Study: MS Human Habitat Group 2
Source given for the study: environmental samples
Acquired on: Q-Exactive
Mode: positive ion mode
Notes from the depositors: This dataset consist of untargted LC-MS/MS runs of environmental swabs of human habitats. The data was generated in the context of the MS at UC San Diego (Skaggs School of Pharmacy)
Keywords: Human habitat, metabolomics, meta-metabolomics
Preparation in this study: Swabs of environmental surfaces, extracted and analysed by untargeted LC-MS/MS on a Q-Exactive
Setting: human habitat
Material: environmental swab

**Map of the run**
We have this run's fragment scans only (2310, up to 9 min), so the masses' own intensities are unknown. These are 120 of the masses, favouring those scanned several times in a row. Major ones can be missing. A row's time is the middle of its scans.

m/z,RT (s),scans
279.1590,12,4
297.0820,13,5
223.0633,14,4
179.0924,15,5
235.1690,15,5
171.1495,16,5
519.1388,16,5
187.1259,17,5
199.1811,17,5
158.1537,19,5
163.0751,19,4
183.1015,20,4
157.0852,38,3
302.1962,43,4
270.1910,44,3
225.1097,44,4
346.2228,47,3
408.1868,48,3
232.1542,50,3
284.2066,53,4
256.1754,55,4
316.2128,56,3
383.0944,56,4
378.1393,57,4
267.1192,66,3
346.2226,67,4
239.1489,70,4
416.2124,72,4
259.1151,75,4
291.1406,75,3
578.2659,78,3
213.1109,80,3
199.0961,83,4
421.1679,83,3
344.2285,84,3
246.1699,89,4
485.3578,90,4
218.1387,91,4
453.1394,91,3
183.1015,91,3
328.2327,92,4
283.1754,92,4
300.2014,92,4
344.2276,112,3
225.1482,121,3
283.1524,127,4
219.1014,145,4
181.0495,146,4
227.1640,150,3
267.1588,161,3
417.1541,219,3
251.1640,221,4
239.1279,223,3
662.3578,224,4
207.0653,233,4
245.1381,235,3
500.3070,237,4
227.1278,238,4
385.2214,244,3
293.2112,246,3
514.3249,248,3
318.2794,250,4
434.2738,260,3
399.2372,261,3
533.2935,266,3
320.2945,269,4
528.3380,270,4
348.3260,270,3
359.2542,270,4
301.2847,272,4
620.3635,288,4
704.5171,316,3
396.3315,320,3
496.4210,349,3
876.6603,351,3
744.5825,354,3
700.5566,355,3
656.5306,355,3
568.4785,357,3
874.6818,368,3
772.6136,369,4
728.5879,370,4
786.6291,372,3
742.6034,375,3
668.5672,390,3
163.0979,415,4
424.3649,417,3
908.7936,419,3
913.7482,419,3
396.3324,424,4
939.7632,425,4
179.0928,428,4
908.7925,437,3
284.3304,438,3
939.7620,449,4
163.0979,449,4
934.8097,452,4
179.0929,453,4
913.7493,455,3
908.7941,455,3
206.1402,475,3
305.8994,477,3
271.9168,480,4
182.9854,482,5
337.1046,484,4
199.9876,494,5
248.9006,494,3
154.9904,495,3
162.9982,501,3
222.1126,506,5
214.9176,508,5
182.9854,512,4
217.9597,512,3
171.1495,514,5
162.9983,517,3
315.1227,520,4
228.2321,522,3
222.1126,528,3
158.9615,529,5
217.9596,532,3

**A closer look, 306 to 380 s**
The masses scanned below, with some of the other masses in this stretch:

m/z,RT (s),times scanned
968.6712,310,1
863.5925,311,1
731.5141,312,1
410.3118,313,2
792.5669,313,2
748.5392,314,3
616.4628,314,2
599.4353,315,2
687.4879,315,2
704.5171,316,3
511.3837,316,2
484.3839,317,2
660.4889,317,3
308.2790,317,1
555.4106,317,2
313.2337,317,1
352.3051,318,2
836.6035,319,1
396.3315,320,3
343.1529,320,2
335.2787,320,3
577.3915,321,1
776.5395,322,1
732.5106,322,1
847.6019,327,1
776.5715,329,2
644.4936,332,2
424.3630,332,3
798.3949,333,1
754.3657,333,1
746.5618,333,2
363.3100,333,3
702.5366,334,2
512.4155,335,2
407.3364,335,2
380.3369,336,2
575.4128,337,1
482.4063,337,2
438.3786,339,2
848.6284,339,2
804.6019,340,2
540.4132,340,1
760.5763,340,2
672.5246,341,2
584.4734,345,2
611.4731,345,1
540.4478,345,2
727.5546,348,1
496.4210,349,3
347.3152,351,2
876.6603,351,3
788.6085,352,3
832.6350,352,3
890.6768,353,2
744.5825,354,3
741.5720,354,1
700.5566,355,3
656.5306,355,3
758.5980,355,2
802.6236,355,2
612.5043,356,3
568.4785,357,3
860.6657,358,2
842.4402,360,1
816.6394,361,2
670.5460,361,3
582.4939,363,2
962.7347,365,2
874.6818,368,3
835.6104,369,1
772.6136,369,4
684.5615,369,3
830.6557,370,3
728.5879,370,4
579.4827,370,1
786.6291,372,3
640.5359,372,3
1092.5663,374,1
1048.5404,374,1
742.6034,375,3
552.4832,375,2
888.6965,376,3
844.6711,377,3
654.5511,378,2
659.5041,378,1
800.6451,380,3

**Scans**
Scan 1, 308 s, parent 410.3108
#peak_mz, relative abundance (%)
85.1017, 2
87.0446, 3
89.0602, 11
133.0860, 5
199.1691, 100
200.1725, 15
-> Likely formula C20H40O7 ([M+NH4]+, ion C20H44NO7+). Estimated probability 0.96. Class: Fatty Acyls.
Ranked candidates for C20H40O7 [M+NH4]+:
- 41% CCCCCCCCCC(=O)OCCOCCOCCOCCOCCO
- 59% other
Peaks:
- 89.0602: C4H9O2+
- 199.1691: C12H23O2+

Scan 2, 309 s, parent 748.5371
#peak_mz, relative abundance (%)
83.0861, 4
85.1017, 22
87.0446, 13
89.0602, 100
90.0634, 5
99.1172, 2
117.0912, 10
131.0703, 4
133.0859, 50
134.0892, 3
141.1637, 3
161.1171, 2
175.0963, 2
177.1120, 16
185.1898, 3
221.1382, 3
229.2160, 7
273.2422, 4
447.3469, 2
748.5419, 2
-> [M+NH4]+ of C36H74O14; a weak lead is CCCCCCCCCCOCCOCCOCCOCCOCCOCCOCCOCCOCCOCCOCCOCCOCCO or something close to it. Estimated probability 0.58. Class: Organooxygen compounds.
Peaks:
- 85.1017: C6H13+
- 87.0446: C4H7O2+
- 89.0602: C4H9O2+
- 117.0912: C6H13O2+
- 229.2160: C14H29O2+
- 748.5419: precursor

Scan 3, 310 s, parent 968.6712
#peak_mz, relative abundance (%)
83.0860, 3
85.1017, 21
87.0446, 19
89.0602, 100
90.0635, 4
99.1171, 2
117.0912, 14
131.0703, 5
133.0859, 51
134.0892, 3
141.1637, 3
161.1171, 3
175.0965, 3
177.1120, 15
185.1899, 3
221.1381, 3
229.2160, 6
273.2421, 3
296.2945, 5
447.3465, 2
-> Likely formula C46H94O19 ([M+NH4]+, ion C46H98NO19+). Estimated probability 0.83.
Peaks:
- 85.1017: C6H13+
- 87.0446: C4H7O2+
- 89.0602: C4H9O2+
- 117.0912: C6H13O2+
- 131.0703: C6H11O3+
- 229.2160: C14H29O2+
- 296.2945: C19H38NO+

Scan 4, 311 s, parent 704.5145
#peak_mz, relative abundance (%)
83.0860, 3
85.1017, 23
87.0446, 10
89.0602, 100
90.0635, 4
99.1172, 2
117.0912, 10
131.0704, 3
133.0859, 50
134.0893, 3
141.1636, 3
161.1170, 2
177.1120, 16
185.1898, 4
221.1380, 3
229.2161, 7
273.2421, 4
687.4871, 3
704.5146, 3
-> [M+NH4]+ of C34H70O13; a weak lead is CCCCCCCCCCOCCOCCOCCOCCOCCOCCOCCOCCOCCOCCOCCOCCO or something close to it. Estimated probability 0.54. Class: Organooxygen compounds.
Peaks:
- 85.1017: C6H13+
- 87.0446: C4H7O2+
- 89.0602: C4H9O2+
- 117.0912: C6H13O2+
- 229.2161: C14H29O2+
- 704.5146: precursor

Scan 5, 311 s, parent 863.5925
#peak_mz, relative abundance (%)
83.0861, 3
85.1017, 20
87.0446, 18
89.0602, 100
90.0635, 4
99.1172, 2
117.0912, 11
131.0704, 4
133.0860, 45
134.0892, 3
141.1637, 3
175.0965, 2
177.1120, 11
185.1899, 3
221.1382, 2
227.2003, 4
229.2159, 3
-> The ion is C42H87O17+. Another ion of the same compound would help confirm this. Estimated probability 0.91.
Peaks:
- 85.1017: C6H13+
- 87.0446: C4H7O2+
- 89.0602: C4H9O2+
- 117.0912: C6H13O2+
- 131.0704: C6H11O3+

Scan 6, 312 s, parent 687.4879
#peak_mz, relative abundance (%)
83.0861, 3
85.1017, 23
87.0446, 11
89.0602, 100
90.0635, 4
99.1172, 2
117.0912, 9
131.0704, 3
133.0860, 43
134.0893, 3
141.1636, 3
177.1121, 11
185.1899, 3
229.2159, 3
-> Comes out with scan 4, and together they fit one molecule, C34H70O13, as [M+NH4]+ there and [M+H]+ here. The ion is then C34H71O13+.
Peaks:
- 85.1017: C6H13+
- 87.0446: C4H7O2+
- 89.0602: C4H9O2+
- 117.0912: C6H13O2+

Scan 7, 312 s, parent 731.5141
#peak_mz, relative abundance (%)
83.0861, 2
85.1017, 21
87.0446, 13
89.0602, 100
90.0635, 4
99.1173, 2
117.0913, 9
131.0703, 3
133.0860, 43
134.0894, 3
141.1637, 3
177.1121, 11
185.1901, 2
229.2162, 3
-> Comes out with scan 2, and together they fit one molecule, C36H74O14, as [M+NH4]+ there and [M+H]+ here. So this ion is probably C36H75O14+.
Peaks:
- 85.1017: C6H13+
- 87.0446: C4H7O2+
- 89.0602: C4H9O2+
- 117.0913: C6H13O2+

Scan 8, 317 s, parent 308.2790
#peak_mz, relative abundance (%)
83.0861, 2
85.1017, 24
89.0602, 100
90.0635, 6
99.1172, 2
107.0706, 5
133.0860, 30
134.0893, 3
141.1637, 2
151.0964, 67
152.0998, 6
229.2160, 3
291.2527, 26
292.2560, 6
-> [M+NH4]+ of C16H34O4; a weak lead is 2-[2-(2-decoxyethoxy)ethoxy]ethanol, CCCCCCCCCCOCCOCCOCCO or something close to it. Estimated probability 0.56. Class: Organooxygen compounds.
Peaks:
- 85.1017: C6H13+
- 107.0706: C4H11O3+
- 151.0964: C6H15O4+ (loss of C10H23N)
- 291.2527: C16H35O4+ (loss of NH3)

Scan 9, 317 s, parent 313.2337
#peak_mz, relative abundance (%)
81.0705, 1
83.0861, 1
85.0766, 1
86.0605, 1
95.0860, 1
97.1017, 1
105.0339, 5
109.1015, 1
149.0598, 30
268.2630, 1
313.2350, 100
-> Comes out with scan 8, and the two masses fit one molecule, C16H34O4, as [M+NH4]+ there and [M+Na]+ here. The ion is then C16H34NaO4+.

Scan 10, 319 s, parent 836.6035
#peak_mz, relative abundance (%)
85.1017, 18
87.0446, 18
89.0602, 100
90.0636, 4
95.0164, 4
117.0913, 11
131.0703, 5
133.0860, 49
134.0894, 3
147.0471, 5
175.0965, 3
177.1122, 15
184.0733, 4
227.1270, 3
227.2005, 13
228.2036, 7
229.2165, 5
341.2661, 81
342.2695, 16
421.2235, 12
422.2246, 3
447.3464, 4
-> Small ions: 117.0913 C6H13O2+, 89.0602 C4H9O2+, 87.0446 C4H7O2+, 85.1017 C6H13+. Commonly read as 89.0602 (polyethylene glycol unit), though other structures fit.

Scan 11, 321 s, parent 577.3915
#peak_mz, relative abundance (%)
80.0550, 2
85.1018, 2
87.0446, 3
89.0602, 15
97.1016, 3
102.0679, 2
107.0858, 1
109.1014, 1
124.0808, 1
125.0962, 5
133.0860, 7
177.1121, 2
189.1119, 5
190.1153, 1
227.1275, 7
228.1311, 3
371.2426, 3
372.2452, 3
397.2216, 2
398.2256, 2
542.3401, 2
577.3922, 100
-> Likely formula C28H58O10 ([M+Na]+, ion C28H58NaO10+). Estimated probability 0.93. Class: Organooxygen compounds. Another ion of the same compound would help confirm this.
Peaks:
- 85.1018: C6H13+
- 87.0446: C4H7O2+
- 89.0602: C4H9O2+
- 97.1016: C7H13+
- 107.0858: C8H11+
- 109.1014: C8H13+
- 125.0962: C8H13O+
- 189.1119: C9H17O4+
- 227.1275: C12H19O4+
- 371.2426: C18H36NaO6+
- 577.3922: precursor

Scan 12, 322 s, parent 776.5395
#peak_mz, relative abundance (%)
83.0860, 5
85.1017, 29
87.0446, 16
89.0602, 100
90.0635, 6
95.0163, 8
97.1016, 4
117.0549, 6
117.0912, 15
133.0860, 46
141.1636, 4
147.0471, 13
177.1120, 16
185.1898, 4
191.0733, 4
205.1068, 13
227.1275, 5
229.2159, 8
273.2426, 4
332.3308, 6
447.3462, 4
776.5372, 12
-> Small ions: 117.0912 C6H13O2+, 117.0549 C5H9O3+, 89.0602 C4H9O2+, 87.0446 C4H7O2+, 85.1017 C6H13+, 83.0860 C6H11+. Commonly read as 89.0602 (polyethylene glycol unit), though other structures fit.

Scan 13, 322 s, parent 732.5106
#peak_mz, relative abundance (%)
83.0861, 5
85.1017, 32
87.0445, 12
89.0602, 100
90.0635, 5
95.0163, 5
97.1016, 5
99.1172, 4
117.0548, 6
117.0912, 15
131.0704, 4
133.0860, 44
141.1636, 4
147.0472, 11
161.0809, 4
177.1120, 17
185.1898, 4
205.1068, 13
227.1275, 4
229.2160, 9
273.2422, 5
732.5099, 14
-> Ion formula probably C35H74NO14+. Estimated probability 0.51.
Ranked candidates for C35H70O14 [M+NH4]+:
- 24% CCCCCCCCCCOCCOCCOCCOCCOCCOCCOCCOCCOCCOCCOCCOCCC(=O)O
- 15% CCCCCCCCCCOCCOCCOCCOCCOCCOCCOCCOCCOCCOCCOCCOCC(=O)OC
- 61% other
Peaks:
- 83.0861: C6H11+
- 85.1017: C6H13+
- 87.0445: C4H7O2+
- 89.0602: C4H9O2+
- 97.1016: C7H13+
- 99.1172: C7H15+
- 117.0548: C5H9O3+
- 117.0912: C6H13O2+
- 141.1636: C10H21+
- 185.1898: C12H25O+
- 205.1068: C9H17O5+
- 227.1275: C12H19O4+
- 229.2160: C14H29O2+
- 273.2422: C16H33O3+
- 732.5099: precursor

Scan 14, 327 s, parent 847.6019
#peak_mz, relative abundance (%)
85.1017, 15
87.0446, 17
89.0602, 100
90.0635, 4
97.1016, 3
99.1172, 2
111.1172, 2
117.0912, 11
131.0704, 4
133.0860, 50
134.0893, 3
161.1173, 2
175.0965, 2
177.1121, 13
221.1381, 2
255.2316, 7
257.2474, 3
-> Ion formula probably C42H87O16+. Estimated probability 0.83. Class: Organooxygen compounds.
Peaks:
- 85.1017: C6H13+
- 87.0446: C4H7O2+
- 89.0602: C4H9O2+
- 117.0912: C6H13O2+
- 131.0704: C6H11O3+
- 255.2316: C16H31O2+

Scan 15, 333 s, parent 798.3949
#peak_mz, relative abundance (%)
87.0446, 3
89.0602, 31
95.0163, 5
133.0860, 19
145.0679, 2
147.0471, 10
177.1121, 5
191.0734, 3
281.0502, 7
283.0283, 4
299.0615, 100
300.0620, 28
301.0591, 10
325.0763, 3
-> Likely siloxane background ion. Estimated probability 0.95.

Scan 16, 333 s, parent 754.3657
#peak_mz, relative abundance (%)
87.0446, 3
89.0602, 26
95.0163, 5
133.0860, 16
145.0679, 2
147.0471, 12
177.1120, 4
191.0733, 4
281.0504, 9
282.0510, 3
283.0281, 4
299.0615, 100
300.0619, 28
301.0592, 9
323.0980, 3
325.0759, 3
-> Likely siloxane background ion. Estimated probability 0.95.

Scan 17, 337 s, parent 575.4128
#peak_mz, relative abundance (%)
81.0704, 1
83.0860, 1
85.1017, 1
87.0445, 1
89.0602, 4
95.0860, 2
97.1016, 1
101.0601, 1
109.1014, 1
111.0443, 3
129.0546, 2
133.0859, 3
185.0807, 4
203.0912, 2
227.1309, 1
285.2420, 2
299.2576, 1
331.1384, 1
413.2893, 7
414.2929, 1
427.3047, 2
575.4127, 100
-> Likely formula C29H60O9 ([M+Na]+, ion C29H60NaO9+). Another ion of the same compound would help confirm this. Estimated probability 0.83.
Peaks:
- 81.0704: C6H9+
- 83.0860: C6H11+
- 85.1017: C6H13+
- 87.0445: C4H7O2+
- 89.0602: C4H9O2+
- 95.0860: C7H11+
- 97.1016: C7H13+
- 101.0601: C5H9O2+
- 109.1014: C8H13+
- 111.0443: C6H7O2+
- 129.0546: C6H9O3+
- 185.0807: C9H13O4+
- 203.0912: C9H15O5+
- 285.2420: C17H33O3+
- 299.2576: C18H35O3+
- 413.2893: C21H42NaO6+ (loss of C8H18O3)
- 427.3047: C22H44NaO6+ (loss of C7H16O3)
- 575.4127: precursor

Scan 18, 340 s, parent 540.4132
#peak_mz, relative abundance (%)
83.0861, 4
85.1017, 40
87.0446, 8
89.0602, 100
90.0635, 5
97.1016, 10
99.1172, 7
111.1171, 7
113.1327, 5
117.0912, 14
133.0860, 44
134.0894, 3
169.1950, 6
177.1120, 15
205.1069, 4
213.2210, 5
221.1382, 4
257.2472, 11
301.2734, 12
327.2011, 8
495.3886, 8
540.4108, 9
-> Small ions: 169.1950 C12H25+, 117.0912 C6H13O2+, 111.1171 C8H15+, 99.1172 C7H15+, 97.1016 C7H13+, 89.0602 C4H9O2+, 87.0446 C4H7O2+, 85.1017 C6H13+. Commonly read as 89.0602 (polyethylene glycol unit), though other structures fit.

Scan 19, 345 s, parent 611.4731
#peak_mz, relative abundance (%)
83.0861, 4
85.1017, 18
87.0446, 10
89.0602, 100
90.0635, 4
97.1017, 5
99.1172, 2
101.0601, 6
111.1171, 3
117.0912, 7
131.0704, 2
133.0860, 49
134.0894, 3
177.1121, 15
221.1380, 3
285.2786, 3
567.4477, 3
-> Likely formula C32H66O10 ([M+H]+, ion C32H67O10+). Estimated probability 0.90.
Ranked candidates for C32H66O10 [M+H]+:
- 28% CCCCCCCCCCCCCCOCCOCCOCCOCCOCCOCCOCCOCCOCCO
- 72% other
Peaks:
- 85.1017: C6H13+
- 87.0446: C4H7O2+
- 89.0602: C4H9O2+
- 97.1017: C7H13+
- 101.0601: C5H9O2+
- 117.0912: C6H13O2+

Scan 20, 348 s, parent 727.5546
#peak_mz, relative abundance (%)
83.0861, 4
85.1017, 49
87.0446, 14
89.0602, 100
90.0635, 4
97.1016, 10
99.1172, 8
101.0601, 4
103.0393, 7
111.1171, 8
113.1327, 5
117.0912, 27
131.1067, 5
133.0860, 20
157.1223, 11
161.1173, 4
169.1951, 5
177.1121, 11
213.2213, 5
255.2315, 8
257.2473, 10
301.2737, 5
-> Likely formula C38H78O12 ([M+H]+, ion C38H79O12+). Estimated probability 0.91. Class: Organooxygen compounds.
Ranked candidates for C38H78O12 [M+H]+:
- 6% CCCCCCCCCCCCOCCOCCOCCOCCOCCOCCOCCOCCOCCOCCOCCOCCCC
- 4% CCCCCCCCCCCCOCCOCCOCCOCC(C)OCC(C)OCC(C)OCC(C)OCCOCCOCCOCCO (in silico)
- 3% CCCCCCCCCCCCOCCOCC(C)OCC(C)OCC(C)OCC(C)OCCOCCOCCOCCOCCOCCO (in silico)
- 3% CCCCCCCCCCCCOCCOCCOCC(C)OCC(C)OCC(C)OCC(C)OCCOCCOCCOCCOCCO (in silico)
- 84% other
Peaks:
- 83.0861: C6H11+
- 85.1017: C6H13+
- 87.0446: C4H7O2+
- 89.0602: C4H9O2+
- 97.1016: C7H13+
- 99.1172: C7H15+
- 101.0601: C5H9O2+
- 103.0393: C4H7O3+
- 111.1171: C8H15+
- 113.1327: C8H17+
- 117.0912: C6H13O2+
- 131.1067: C7H15O2+
- 157.1223: C9H17O2+
- 161.1173: C8H17O3+
- 169.1951: C12H25+
- 213.2213: C14H29O+
- 255.2315: C16H31O2+
- 257.2473: C16H33O2+
- 301.2737: C18H37O3+

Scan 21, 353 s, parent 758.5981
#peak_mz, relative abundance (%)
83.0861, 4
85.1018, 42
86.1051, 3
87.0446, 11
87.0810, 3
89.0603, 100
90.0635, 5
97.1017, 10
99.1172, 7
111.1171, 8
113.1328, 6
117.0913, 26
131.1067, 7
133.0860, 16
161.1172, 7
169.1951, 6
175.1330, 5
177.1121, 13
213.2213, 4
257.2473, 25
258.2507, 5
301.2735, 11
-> [M+NH4]+ of C39H80O12; a weak lead is CCCCCCCCCCCCCCCCCOCCOCCOCCOCCOCCOCCOCCOCCOCCOCCOCCO or something close to it. Estimated probability 0.52. Class: Organooxygen compounds.
Peaks:
- 83.0861: C6H11+
- 85.1018: C6H13+
- 87.0446: C4H7O2+
- 89.0603: C4H9O2+
- 97.1017: C7H13+
- 99.1172: C7H15+
- 111.1171: C8H15+
- 113.1328: C8H17+
- 117.0913: C6H13O2+
- 131.1067: C7H15O2+
- 161.1172: C8H17O3+
- 169.1951: C12H25+
- 175.1330: C9H19O3+
- 213.2213: C14H29O+
- 257.2473: C16H33O2+
- 301.2735: C18H37O3+

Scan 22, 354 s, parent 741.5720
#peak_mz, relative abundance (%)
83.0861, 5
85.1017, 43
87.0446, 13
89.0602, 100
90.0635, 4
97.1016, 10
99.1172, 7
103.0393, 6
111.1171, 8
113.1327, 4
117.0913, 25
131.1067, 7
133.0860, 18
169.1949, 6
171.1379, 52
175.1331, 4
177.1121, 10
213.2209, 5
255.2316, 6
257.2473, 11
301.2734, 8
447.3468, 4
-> Comes out with scan 21, and the two masses fit one molecule, C39H80O12, as [M+NH4]+ there and [M+H]+ here. So this ion is probably C39H81O12+.
Ranked candidates for C39H80O12 [M+H]+:
- 15% CCCCCCCCCCCCOCCOCCOCCOCCOCCOCCOCCOCCOCCOCCOCCOCC(C)CC
- 12% CCCCCCCCCCCCOCCOCCOCCOCCOCCOCCOCCOCCOCCOCCOCCOCCCCC
- 5% CCCCCCCCCCCCOCC(C)OCC(C)OCC(C)OCC(C)OCC(C)OCCOCCOCCOCCOCCOCCO
- 68% other
Peaks:
- 83.0861: C6H11+
- 85.1017: C6H13+
- 87.0446: C4H7O2+
- 89.0602: C4H9O2+
- 97.1016: C7H13+
- 99.1172: C7H15+
- 103.0393: C4H7O3+
- 111.1171: C8H15+
- 117.0913: C6H13O2+
- 131.1067: C7H15O2+
- 169.1949: C12H25+
- 171.1379: C10H19O2+
- 175.1331: C9H19O3+
- 213.2209: C14H29O+
- 255.2316: C16H31O2+
- 257.2473: C16H33O2+
- 301.2734: C18H37O3+

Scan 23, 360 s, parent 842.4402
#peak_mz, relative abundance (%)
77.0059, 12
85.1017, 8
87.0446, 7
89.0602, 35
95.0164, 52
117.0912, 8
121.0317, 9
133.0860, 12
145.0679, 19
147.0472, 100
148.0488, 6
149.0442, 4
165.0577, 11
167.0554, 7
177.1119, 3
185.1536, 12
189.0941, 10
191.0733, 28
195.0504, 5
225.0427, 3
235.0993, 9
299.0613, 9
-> Small ions: 117.0912 C6H13O2+, 89.0602 C4H9O2+, 87.0446 C4H7O2+, 85.1017 C6H13+. Commonly read as 89.0602 (polyethylene glycol unit), though other structures fit.

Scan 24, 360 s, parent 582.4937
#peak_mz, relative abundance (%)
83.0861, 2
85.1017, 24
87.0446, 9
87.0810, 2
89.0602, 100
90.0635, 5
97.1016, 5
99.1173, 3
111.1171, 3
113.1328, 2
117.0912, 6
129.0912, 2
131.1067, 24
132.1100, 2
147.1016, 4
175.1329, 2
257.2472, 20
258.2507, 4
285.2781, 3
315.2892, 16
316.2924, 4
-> [M+NH4]+ of C31H64O8; a weak lead is CCCCCCCCCCCCCCOCC(C)OCC(C)OCC(C)OCCOCCOCCOCCO or something close to it. Estimated probability 0.50. Class: Organooxygen compounds.
Peaks:
- 85.1017: C6H13+
- 87.0446: C4H7O2+
- 97.1016: C7H13+
- 117.0912: C6H13O2+
- 131.1067: C7H15O2+
- 147.1016: C7H15O3+
- 257.2472: C16H33O2+
- 315.2892: C19H39O3+

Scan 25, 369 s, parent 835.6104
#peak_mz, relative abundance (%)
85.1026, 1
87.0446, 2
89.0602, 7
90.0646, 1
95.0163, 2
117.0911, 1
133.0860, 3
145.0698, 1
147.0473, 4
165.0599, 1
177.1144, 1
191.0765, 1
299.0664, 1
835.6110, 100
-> Likely formula C43H88O13 ([M+Na]+, ion C43H88NaO13+). Estimated probability 0.88. Class: Organooxygen compounds. Another ion of the same compound would help confirm this.
Peaks:
- 87.0446: C4H7O2+
- 89.0602: C4H9O2+
- 117.0911: C6H13O2+
- 835.6110: precursor

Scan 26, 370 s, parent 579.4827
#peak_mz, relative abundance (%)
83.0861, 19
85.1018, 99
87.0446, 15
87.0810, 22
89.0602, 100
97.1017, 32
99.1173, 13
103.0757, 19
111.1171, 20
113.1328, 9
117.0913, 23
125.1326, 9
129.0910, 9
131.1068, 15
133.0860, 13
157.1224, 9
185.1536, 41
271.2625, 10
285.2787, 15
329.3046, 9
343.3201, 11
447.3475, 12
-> [M+H]+ of C32H66O8; a weak lead is CCCCCCCCCCCCCCOCC(C)OCC(C)OCC(C)OCC(C)OCCOCCOCCO or something close to it. Estimated probability 0.51. Class: Organooxygen compounds.
Ranked candidates for C32H66O8 [M+H]+:
- 38% CCCCCCCCCCCCCCOCC(C)OCC(C)OCC(C)OCC(C)OCCOCCOCCO
- 8% CCCCCCCCCCCCCOCC(C)OCC(C)OCC(C)OCC(C)OCC(C)OCCOCCO
- 54% other
Peaks:
- 83.0861: C6H11+
- 85.1018: C6H13+
- 87.0446: C4H7O2+
- 87.0810: C5H11O+
- 97.1017: C7H13+
- 99.1173: C7H15+
- 103.0757: C5H11O2+
- 111.1171: C8H15+
- 113.1328: C8H17+
- 117.0913: C6H13O2+
- 125.1326: C9H17+
- 129.0910: C7H13O2+
- 131.1068: C7H15O2+
- 157.1224: C9H17O2+
- 185.1536: C11H21O2+
- 271.2625: C17H35O2+
- 285.2787: C18H37O2+
- 329.3046: C20H41O3+
- 343.3201: C21H43O3+

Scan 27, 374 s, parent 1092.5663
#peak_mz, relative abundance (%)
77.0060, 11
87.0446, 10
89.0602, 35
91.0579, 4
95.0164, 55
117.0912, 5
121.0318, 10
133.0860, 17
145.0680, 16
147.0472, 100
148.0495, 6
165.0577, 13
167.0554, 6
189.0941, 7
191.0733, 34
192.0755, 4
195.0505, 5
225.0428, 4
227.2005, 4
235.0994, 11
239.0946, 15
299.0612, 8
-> Small ions: 89.0602 C4H9O2+, 87.0446 C4H7O2+. Commonly read as 89.0602 (polyethylene glycol unit), though other structures fit.

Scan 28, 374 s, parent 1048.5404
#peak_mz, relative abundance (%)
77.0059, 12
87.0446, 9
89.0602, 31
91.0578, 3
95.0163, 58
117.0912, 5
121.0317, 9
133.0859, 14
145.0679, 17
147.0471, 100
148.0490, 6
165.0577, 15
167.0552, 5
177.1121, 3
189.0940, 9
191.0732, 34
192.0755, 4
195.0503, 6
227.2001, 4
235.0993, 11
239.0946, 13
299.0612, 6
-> Small ions: 117.0912 C6H13O2+, 89.0602 C4H9O2+, 87.0446 C4H7O2+. Commonly read as 89.0602 (polyethylene glycol unit), though other structures fit.

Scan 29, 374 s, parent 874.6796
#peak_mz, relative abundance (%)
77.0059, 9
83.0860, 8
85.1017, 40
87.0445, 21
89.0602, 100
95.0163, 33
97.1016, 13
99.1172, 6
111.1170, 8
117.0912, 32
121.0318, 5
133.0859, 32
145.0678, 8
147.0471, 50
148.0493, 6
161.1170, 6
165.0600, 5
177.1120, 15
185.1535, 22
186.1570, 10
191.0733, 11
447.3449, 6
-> Ion formula probably C45H96NO14+. This scan alone may not settle the call. Estimated probability 0.70.
Peaks:
- 83.0860: C6H11+
- 85.1017: C6H13+
- 87.0445: C4H7O2+
- 89.0602: C4H9O2+
- 97.1016: C7H13+
- 99.1172: C7H15+
- 111.1170: C8H15+
- 117.0912: C6H13O2+
- 161.1170: C8H17O3+
- 185.1535: C11H21O2+
- 191.0733: C14H9N+•

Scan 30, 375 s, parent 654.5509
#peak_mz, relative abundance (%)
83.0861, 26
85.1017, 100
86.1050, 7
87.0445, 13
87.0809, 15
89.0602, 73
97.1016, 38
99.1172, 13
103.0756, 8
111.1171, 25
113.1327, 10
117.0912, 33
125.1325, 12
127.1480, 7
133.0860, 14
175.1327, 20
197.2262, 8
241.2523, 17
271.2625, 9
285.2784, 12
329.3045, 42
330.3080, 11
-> Likely formula C35H72O9 ([M+NH4]+, ion C35H76NO9+). Estimated probability 0.85. Class: Organooxygen compounds.
Ranked candidates for C35H72O9 [M+NH4]+:
- 12% CCCCCCCCCCCCCCOCCOCCOCCOC(C)COC(C)COC(C)COC(C)COC(C)CO (in silico)
- 88% other
Peaks:
- 83.0861: C6H11+
- 85.1017: C6H13+
- 87.0445: C4H7O2+
- 87.0809: C5H11O+
- 97.1016: C7H13+
- 99.1172: C7H15+
- 103.0756: C5H11O2+
- 111.1171: C8H15+
- 113.1327: C8H17+
- 117.0912: C6H13O2+
- 125.1325: C9H17+
- 127.1480: C9H19+
- 175.1327: C9H19O3+
- 197.2262: C14H29+
- 241.2523: C16H33O+
- 271.2625: C17H35O2+
- 285.2784: C18H37O2+
- 329.3045: C20H41O3+

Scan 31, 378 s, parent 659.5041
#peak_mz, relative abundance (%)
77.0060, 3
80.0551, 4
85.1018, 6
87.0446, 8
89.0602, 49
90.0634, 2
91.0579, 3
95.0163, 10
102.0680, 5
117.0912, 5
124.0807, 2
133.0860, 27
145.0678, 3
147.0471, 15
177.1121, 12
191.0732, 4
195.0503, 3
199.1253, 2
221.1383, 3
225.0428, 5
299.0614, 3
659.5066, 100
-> Comes out with scan 30, and together they fit one molecule, C35H72O9, as [M+NH4]+ there and [M+Na]+ here. So this ion is probably C35H72NaO9+.
Peaks:
- 85.1018: C6H13+
- 87.0446: C4H7O2+
- 117.0912: C6H13O2+
- 195.0503: C6H11O7+
- 659.5066: precursor

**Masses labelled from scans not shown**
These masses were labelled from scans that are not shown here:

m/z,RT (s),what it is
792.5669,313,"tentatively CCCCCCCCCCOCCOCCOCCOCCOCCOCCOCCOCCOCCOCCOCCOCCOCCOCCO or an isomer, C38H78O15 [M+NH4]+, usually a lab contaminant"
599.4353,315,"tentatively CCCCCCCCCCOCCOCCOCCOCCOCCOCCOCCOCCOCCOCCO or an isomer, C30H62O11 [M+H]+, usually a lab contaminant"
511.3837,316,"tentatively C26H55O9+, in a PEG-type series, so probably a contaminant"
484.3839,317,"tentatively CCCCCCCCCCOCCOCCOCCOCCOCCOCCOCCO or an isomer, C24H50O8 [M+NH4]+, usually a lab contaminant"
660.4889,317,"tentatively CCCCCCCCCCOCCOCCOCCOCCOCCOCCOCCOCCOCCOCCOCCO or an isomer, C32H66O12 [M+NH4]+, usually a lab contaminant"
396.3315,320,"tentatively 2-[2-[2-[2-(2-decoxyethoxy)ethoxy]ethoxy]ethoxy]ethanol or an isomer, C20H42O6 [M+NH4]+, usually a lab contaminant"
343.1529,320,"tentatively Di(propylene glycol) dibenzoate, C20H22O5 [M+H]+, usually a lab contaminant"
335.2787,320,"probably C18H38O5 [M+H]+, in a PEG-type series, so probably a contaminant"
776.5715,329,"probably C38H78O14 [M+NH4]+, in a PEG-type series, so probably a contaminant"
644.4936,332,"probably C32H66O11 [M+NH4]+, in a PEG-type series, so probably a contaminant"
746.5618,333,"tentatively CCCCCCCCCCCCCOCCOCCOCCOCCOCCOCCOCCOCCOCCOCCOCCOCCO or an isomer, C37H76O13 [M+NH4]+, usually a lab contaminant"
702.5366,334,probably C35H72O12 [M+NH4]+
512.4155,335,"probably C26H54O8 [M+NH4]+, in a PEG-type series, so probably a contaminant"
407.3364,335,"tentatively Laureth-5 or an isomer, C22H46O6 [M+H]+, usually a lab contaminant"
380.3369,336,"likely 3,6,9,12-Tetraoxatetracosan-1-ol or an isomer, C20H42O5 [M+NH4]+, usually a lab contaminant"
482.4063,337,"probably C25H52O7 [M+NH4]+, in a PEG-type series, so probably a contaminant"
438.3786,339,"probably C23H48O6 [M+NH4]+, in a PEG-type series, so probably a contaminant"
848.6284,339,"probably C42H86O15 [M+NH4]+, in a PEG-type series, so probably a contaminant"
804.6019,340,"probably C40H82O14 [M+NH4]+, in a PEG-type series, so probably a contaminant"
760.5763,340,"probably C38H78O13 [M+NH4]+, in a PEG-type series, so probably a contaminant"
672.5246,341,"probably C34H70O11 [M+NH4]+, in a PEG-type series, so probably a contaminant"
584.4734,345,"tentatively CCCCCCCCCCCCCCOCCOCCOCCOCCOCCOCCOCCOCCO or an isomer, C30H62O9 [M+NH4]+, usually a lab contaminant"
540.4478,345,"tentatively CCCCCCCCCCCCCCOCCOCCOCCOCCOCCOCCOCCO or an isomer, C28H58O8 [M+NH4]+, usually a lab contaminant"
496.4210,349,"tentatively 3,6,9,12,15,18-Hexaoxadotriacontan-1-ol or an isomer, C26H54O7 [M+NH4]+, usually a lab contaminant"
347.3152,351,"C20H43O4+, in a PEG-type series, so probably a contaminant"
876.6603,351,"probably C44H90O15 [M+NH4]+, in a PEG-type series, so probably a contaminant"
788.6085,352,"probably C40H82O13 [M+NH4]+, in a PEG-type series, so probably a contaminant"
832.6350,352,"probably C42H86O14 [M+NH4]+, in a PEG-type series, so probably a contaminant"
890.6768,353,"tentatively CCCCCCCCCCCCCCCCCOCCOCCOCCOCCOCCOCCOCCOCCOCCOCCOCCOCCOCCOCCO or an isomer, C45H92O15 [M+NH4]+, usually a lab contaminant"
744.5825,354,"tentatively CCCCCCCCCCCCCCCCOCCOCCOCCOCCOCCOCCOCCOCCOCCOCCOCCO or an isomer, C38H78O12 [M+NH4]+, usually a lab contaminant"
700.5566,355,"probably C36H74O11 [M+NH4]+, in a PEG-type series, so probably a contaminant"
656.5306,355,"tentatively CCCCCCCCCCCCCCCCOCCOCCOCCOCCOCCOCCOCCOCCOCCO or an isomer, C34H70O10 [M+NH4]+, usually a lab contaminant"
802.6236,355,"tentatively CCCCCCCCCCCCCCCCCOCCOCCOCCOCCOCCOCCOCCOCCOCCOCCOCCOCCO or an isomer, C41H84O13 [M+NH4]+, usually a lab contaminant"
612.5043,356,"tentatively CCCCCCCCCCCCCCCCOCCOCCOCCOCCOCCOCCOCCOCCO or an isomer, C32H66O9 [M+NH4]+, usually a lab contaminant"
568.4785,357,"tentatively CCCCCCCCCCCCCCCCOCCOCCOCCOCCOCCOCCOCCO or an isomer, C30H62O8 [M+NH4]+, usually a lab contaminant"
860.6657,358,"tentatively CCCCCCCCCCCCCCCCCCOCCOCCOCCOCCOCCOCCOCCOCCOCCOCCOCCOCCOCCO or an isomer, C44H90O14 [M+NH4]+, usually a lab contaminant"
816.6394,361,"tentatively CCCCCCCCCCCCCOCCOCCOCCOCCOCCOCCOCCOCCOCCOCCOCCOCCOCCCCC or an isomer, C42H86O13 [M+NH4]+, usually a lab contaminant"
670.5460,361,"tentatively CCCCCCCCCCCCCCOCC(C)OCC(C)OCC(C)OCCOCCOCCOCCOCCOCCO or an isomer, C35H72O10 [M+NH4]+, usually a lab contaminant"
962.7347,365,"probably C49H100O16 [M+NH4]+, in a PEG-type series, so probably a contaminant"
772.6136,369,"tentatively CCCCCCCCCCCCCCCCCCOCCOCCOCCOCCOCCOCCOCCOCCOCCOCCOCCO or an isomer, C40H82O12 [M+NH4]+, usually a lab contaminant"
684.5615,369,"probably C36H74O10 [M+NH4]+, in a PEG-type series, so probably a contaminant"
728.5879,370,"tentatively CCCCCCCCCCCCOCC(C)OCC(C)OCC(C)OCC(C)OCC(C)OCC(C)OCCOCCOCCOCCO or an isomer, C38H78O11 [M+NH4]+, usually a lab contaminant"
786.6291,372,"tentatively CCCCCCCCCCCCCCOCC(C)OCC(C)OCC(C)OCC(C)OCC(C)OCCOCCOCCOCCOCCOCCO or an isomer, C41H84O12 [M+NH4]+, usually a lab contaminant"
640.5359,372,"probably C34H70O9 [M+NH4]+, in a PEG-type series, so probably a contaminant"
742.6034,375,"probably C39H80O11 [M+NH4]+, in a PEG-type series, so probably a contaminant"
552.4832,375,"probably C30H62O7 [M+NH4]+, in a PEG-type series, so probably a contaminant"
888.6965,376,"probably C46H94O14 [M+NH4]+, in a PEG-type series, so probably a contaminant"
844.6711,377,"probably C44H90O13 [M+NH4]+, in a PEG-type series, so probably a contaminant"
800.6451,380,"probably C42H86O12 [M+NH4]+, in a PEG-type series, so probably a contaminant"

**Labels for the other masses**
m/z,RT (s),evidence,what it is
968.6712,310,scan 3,probably C46H94O19 [M+NH4]+
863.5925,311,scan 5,"probably C42H87O17+, in a PEG-type series, so probably a contaminant"
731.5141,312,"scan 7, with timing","probably [M+H]+ of the molecule that gives 748.5392 (C36H74O14), usually a lab contaminant"
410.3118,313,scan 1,probably C20H40O7 [M+NH4]+
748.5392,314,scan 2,"tentatively CCCCCCCCCCOCCOCCOCCOCCOCCOCCOCCOCCOCCOCCOCCOCCOCCO or an isomer, C36H74O14 [M+NH4]+, usually a lab contaminant"
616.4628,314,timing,"probably [M+NH4]+ of the molecule that gives 599.4353 (tentatively CCCCCCCCCCOCCOCCOCCOCCOCCOCCOCCOCCOCCOCCO or an isomer), usually a lab contaminant"
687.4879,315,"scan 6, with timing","probably [M+H]+ of the molecule that gives 704.5171 (C34H70O13), usually a lab contaminant"
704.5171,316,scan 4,"tentatively CCCCCCCCCCOCCOCCOCCOCCOCCOCCOCCOCCOCCOCCOCCOCCO or an isomer, C34H70O13 [M+NH4]+, usually a lab contaminant"
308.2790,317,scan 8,"tentatively 2-[2-(2-decoxyethoxy)ethoxy]ethanol or an isomer, C16H34O4 [M+NH4]+, usually a lab contaminant"
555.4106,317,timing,probably [M+H]+ of the molecule that gives 577.3915 (C28H58O10)
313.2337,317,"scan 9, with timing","probably [M+Na]+ of the molecule that gives 308.2790 (tentatively 2-[2-(2-decoxyethoxy)ethoxy]ethanol or an isomer), usually a lab contaminant"
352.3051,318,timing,"probably [M+NH4]+ of the molecule that gives 335.2787 (C18H38O5), in a PEG-type series, so probably a contaminant"
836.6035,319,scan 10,unlabelled
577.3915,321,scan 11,probably C28H58O10 [M+Na]+
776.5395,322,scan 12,unlabelled
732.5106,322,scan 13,tentatively C35H74NO14+
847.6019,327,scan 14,tentatively C42H87O16+
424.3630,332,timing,"probably [M+NH4]+ of the molecule that gives 407.3364 (tentatively Laureth-5 or an isomer), usually a lab contaminant"
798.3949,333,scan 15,probably a siloxane background ion
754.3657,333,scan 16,probably a siloxane background ion
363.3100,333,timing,"probably [M+H]+ of the molecule that gives 380.3369 (likely 3,6,9,12-Tetraoxatetracosan-1-ol or an isomer), usually a lab contaminant"
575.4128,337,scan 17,probably C29H60O9 [M+Na]+
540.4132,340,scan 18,unlabelled
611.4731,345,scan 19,"probably C32H66O10 [M+H]+, in a PEG-type series, so probably a contaminant"
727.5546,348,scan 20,"probably C38H78O12 [M+H]+, in a PEG-type series, so probably a contaminant"
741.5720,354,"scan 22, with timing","probably [M+H]+ of the molecule that gives 758.5980 (C39H80O12), usually a lab contaminant"
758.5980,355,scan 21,"tentatively CCCCCCCCCCCCCCCCCOCCOCCOCCOCCOCCOCCOCCOCCOCCOCCOCCO or an isomer, C39H80O12 [M+NH4]+, usually a lab contaminant"
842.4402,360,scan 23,unlabelled
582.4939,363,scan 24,"tentatively CCCCCCCCCCCCCCOCC(C)OCC(C)OCC(C)OCCOCCOCCOCCO or an isomer, C31H64O8 [M+NH4]+, usually a lab contaminant"
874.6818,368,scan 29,"tentatively C45H96NO14+, in a PEG-type series, so probably a contaminant"
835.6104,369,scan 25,probably C43H88O13 [M+Na]+
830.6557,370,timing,probably [M+NH4]+ of the molecule that gives 835.6104 (C43H88O13)
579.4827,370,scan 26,"tentatively CCCCCCCCCCCCCCOCC(C)OCC(C)OCC(C)OCC(C)OCCOCCOCCO or an isomer, C32H66O8 [M+H]+, usually a lab contaminant"
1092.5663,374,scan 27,unlabelled
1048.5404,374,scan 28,unlabelled
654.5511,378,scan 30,"probably C35H72O9 [M+NH4]+, in a PEG-type series, so probably a contaminant"
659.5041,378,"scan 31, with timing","probably [M+Na]+ of the molecule that gives 654.5511 (C35H72O9), in a PEG-type series, so probably a contaminant"

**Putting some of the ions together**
- At 314 s, 2 masses probably come from one molecule, tentatively CCCCCCCCCCOCCOCCOCCOCCOCCOCCOCCOCCOCCOCCOCCOCCOCCO or an isomer (C36H74O14), usually a lab contaminant: 748.5392 [M+NH4]+ and 731.5141 [M+H]+.
- At 315 s, 2 masses probably come from one molecule, tentatively CCCCCCCCCCOCCOCCOCCOCCOCCOCCOCCOCCOCCOCCO or an isomer (C30H62O11), usually a lab contaminant: 599.4353 [M+H]+ and 616.4628 [M+NH4]+.
- At 316 s, 2 masses probably come from one molecule, tentatively CCCCCCCCCCOCCOCCOCCOCCOCCOCCOCCOCCOCCOCCOCCOCCO or an isomer (C34H70O13), usually a lab contaminant: 704.5171 [M+NH4]+ and 687.4879 [M+H]+.
- At 317 s, 2 masses probably come from one molecule, tentatively 2-[2-(2-decoxyethoxy)ethoxy]ethanol or an isomer (C16H34O4), usually a lab contaminant: 308.2790 [M+NH4]+ and 313.2337 [M+Na]+.
- At 320 s, 2 masses probably come from one molecule, C18H38O5, in a PEG-type series, so probably a contaminant: 335.2787 [M+H]+ and 352.3051 [M+NH4]+.
- At 321 s, 2 masses probably come from one molecule, C28H58O10: 577.3915 [M+Na]+ and 555.4106 [M+H]+.
- At 335 s, 2 masses probably come from one molecule, tentatively Laureth-5 or an isomer (C22H46O6), usually a lab contaminant: 407.3364 [M+H]+ and 424.3630 [M+NH4]+.
- At 336 s, 2 masses probably come from one molecule, likely 3,6,9,12-Tetraoxatetracosan-1-ol or an isomer (C20H42O5), usually a lab contaminant: 380.3369 [M+NH4]+ and 363.3100 [M+H]+.
- At 355 s, 2 masses probably come from one molecule, tentatively CCCCCCCCCCCCCCCCCOCCOCCOCCOCCOCCOCCOCCOCCOCCOCCOCCO or an isomer (C39H80O12), usually a lab contaminant: 758.5980 [M+NH4]+ and 741.5720 [M+H]+.
- At 369 s, 2 masses probably come from one molecule, C43H88O13: 835.6104 [M+Na]+ and 830.6557 [M+NH4]+.
- At 378 s, 2 masses probably come from one molecule, C35H72O9, in a PEG-type series, so probably a contaminant: 654.5511 [M+NH4]+ and 659.5041 [M+Na]+.